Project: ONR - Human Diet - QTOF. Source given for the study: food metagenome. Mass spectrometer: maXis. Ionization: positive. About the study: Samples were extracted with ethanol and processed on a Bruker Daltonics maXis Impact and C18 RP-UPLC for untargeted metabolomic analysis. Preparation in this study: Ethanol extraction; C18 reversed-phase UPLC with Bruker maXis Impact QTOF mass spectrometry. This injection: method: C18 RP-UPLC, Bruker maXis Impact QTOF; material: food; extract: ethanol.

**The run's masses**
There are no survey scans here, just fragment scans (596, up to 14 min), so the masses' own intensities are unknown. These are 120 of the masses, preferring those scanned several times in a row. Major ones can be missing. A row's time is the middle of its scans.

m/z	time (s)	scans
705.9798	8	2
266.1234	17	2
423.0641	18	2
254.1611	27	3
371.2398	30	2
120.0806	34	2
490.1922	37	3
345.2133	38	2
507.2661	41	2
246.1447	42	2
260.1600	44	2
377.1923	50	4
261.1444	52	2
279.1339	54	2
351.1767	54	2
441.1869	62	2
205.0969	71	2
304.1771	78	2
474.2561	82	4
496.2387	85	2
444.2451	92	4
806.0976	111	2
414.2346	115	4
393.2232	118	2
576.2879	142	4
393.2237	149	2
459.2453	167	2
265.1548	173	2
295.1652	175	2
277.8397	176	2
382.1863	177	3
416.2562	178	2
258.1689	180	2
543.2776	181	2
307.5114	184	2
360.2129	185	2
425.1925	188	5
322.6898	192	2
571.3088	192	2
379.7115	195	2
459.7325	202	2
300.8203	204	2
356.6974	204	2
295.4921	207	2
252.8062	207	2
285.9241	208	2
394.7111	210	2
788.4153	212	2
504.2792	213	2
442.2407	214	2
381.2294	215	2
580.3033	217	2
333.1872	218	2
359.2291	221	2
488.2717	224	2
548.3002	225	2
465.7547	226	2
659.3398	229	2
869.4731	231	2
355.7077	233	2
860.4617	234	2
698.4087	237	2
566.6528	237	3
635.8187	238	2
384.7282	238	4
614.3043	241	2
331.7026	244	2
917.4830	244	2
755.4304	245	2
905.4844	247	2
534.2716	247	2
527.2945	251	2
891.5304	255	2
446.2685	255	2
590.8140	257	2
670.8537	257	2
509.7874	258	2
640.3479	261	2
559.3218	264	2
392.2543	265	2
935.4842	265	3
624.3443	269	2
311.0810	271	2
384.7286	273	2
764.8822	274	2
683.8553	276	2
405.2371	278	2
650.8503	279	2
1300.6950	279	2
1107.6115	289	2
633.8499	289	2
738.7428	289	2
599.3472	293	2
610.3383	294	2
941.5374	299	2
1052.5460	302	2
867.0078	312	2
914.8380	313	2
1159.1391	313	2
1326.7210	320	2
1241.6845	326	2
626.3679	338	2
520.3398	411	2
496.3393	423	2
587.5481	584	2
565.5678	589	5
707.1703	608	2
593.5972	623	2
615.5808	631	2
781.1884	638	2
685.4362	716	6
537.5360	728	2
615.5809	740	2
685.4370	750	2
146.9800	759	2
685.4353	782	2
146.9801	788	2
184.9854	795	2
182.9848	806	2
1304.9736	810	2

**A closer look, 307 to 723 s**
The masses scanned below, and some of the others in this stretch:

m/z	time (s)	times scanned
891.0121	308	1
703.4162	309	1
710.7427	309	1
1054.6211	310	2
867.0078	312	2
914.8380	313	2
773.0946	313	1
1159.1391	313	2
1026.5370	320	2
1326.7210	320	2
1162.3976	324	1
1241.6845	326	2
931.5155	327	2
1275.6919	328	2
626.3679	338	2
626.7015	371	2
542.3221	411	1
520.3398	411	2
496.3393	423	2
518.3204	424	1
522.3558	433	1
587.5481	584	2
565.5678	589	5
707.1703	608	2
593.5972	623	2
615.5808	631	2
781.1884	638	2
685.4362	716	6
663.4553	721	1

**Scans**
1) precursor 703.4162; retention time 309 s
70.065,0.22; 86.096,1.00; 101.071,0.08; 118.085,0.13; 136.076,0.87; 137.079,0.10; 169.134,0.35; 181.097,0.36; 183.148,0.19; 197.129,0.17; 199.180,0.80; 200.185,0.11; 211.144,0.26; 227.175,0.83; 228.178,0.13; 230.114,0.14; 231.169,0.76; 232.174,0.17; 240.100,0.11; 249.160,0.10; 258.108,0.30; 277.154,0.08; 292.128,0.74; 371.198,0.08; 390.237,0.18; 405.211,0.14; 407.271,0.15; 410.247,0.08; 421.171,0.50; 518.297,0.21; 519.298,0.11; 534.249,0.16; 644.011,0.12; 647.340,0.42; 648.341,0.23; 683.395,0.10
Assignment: Low-mass fragments fit 169.134 C9H17N2O+, 136.076 C8H10NO+, 101.071 C4H9N2O+, 86.096 C5H12N+, 70.065 C4H8N+. Often a marker: 136.076 (tyrosine immonium), 86.096 (leucine or isoleucine immonium), 70.065 (proline immonium); isomers are possible. No formula scored well. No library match.

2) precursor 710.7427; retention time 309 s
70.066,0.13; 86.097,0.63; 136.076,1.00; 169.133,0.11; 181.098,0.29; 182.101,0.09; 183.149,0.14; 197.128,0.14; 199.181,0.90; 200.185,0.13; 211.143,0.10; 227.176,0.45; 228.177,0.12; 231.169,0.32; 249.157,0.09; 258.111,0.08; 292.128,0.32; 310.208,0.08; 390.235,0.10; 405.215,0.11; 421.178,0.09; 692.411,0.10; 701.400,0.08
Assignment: Low-mass fragments fit 136.076 C8H10NO+, 86.097 C5H12N+. Often a marker: 136.076 (tyrosine immonium), 86.097 (leucine or isoleucine immonium); isomers are possible. No formula scored well. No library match.

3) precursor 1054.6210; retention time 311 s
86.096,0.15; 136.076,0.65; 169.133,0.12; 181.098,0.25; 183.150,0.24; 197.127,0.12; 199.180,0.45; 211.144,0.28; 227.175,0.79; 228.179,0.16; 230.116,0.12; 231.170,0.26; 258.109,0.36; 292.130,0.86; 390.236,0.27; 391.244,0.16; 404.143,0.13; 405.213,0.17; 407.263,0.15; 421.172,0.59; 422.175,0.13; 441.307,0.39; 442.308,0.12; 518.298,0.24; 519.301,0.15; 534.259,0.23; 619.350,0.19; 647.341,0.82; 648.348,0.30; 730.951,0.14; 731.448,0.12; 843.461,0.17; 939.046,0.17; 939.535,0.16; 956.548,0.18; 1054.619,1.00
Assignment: Low-mass fragments fit 136.076 C8H10NO+, 86.096 C5H12N+. Often a marker: 136.076 (tyrosine immonium), 86.096 (leucine or isoleucine immonium); isomers are possible. No formula scored well. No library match.

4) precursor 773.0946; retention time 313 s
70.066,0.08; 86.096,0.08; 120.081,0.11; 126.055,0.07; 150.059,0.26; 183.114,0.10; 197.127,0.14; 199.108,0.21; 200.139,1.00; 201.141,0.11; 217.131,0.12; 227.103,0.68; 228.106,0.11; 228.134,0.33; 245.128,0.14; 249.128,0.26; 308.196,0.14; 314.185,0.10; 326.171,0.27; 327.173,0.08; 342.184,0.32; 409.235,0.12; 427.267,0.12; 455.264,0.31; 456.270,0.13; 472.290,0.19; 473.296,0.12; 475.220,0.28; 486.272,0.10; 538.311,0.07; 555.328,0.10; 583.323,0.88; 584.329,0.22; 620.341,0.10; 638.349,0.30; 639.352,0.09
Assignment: Low-mass fragments fit 126.055 C6H8NO2+, 120.081 C8H10N+, 70.066 C4H8N+. No formula scored well. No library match.

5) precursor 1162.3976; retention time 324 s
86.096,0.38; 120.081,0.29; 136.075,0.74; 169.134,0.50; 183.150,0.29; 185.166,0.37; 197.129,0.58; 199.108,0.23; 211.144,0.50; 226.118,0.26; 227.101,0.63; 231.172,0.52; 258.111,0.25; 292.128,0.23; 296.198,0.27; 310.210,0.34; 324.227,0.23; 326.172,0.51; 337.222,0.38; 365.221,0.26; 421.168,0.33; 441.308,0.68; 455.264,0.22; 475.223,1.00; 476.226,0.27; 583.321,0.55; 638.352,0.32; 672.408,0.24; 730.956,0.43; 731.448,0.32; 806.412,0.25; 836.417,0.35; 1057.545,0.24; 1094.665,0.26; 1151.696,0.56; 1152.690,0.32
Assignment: Low-mass fragments fit 136.075 C8H10NO+, 120.081 C8H10N+, 86.096 C5H12N+. Often a marker: 136.075 (tyrosine immonium), 120.081 (phenylalanine immonium), 86.096 (leucine or isoleucine immonium); isomers are possible. No formula scored well. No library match.

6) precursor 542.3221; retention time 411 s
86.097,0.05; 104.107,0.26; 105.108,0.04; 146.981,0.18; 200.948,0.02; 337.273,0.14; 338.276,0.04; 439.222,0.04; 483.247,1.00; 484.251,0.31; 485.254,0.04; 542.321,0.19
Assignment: C26H50NNaO7P+; most likely C26H50NO7P as [M+Na]+. No structure assigned. Class: Glycerophospholipids.
Assigned peaks:
86.097: C5H12N+
104.107: C5H14NO+
146.981: C2H5NaO4P+
337.273: C21H37O3+
483.247: C23H41NaO7P+
542.321: C26H50NNaO7P+ precursor

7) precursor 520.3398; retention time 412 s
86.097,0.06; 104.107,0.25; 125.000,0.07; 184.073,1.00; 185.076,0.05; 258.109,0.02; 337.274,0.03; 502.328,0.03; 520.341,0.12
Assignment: Comes out with scan 6, and together they fit one molecule, C26H50NO7P, as [M+Na]+ there and [M+H]+ here. [M+H]+ of LPC 18:2, C26H50NO7P (rule-based lipid annotation). The chain is known only by its carbons and double bonds.
Assigned peaks:
86.097: C5H12N+
104.107: C5H14NO+
125.000: C2H6O4P+
184.073: C5H15NO4P+
520.341: C26H51NO7P+ precursor

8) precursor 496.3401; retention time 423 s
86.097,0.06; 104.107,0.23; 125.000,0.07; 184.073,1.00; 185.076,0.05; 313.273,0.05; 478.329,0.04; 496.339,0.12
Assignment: Fragments are those of a lysophosphatidylcholine. Mass fits LPC 16:0, C24H50NO7P, as [M+H]+.
Assigned peaks:
86.097: C5H12N+
104.107: C5H14NO+
125.000: C2H6O4P+
184.073: C5H15NO4P+
313.273: C19H37O3+
496.339: C24H51NO7P+ precursor

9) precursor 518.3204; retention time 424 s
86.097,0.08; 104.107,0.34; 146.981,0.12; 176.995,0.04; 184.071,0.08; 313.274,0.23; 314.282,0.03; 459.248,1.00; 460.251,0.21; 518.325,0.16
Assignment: Appears at about the same time as scan 8, and the two masses fit one molecule, C24H50NO7P, as [M+H]+ there and [M+Na]+ here. Level 3: C24H50NO7P | [M+Na]+ | LPC 16:0 or isomer. The spectrum gives chain length, not branching or attachment site.
Assigned peaks:
86.097: C5H12N+
104.107: C5H14NO+
146.981: C2H5NaO4P+
313.274: C19H37O3+
459.248: C21H41NaO7P+
518.325: C24H50NNaO7P+ precursor

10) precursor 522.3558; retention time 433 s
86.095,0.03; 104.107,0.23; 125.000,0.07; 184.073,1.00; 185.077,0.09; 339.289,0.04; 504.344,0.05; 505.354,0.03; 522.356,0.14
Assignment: Level 3: LPC 18:1 | C26H52NO7P | [M+H]+.
Assigned peaks:
104.107: C5H14NO+
125.000: C2H6O4P+
184.073: C5H15NO4P+
339.289: C21H39O3+
504.344: C26H51NO6P+
522.356: C26H53NO7P+ precursor

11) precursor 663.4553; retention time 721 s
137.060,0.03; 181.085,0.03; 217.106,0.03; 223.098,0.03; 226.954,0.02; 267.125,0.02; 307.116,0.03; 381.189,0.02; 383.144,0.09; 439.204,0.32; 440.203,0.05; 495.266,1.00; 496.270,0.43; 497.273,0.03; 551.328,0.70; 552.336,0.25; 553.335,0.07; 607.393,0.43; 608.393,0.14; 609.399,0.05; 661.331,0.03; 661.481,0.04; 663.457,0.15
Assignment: [M+H]+ of Tris(2,4-di-tert-butylphenyl)phosphate (C42H63O4P); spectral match. CC(C)(C)c1ccc(OP(=O)(Oc2ccc(C(C)(C)C)cc2C(C)(C)C)Oc2ccc(C(C)(C)C)cc2C(C)(C)C)c(C(C)(C)C)c1.
Assigned peaks:
439.204: C26H32O4P+
495.266: C30H40O4P+
551.328: C34H48O4P+
552.336: C34H49O4P+•
607.393: C38H56O4P+
663.457: C42H64O4P+ precursor

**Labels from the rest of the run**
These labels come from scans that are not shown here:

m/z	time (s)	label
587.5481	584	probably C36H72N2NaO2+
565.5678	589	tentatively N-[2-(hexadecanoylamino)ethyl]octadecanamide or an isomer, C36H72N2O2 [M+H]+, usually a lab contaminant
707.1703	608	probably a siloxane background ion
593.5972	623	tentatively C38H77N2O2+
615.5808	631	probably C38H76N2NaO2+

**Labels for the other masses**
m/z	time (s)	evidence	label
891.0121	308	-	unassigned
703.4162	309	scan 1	unassigned
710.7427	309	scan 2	unassigned
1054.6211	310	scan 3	unassigned
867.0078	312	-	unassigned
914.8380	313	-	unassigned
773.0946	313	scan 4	unassigned
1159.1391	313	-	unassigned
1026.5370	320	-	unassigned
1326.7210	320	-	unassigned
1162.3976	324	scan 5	unassigned
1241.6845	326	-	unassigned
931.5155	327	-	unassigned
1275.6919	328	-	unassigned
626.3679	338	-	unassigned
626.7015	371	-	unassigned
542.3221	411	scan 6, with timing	probably [M+Na]+ of the molecule that gives 520.3398 (LPC 18:2)
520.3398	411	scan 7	LPC 18:2, C26H50NO7P [M+H]+
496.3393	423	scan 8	LPC 16:0, C24H50NO7P [M+H]+
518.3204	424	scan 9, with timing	probably [M+Na]+ of the molecule that gives 496.3393 (LPC 16:0)
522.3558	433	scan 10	LPC 18:1, C26H52NO7P [M+H]+
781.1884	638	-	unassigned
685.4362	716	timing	probably [M+Na]+ of the molecule that gives 663.4553 (putatively Tris(2,4-di-tert-butylphenyl)phosphate), usually a lab contaminant
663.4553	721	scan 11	putatively Tris(2,4-di-tert-butylphenyl)phosphate, C42H63O4P [M+H]+, usually a lab contaminant

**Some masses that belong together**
- At 411 s, 2 masses probably come from one molecule, LPC 18:2 (C26H50NO7P): 520.3398 [M+H]+ and 542.3221 [M+Na]+.
- At 423 s, 2 masses probably come from one molecule, LPC 16:0 (C24H50NO7P): 496.3393 [M+H]+ and 518.3204 [M+Na]+.
- At 721 s, 2 masses probably come from one molecule, putatively Tris(2,4-di-tert-butylphenyl)phosphate (C42H63O4P), usually a lab contaminant: 663.4553 [M+H]+ and 685.4362 [M+Na]+.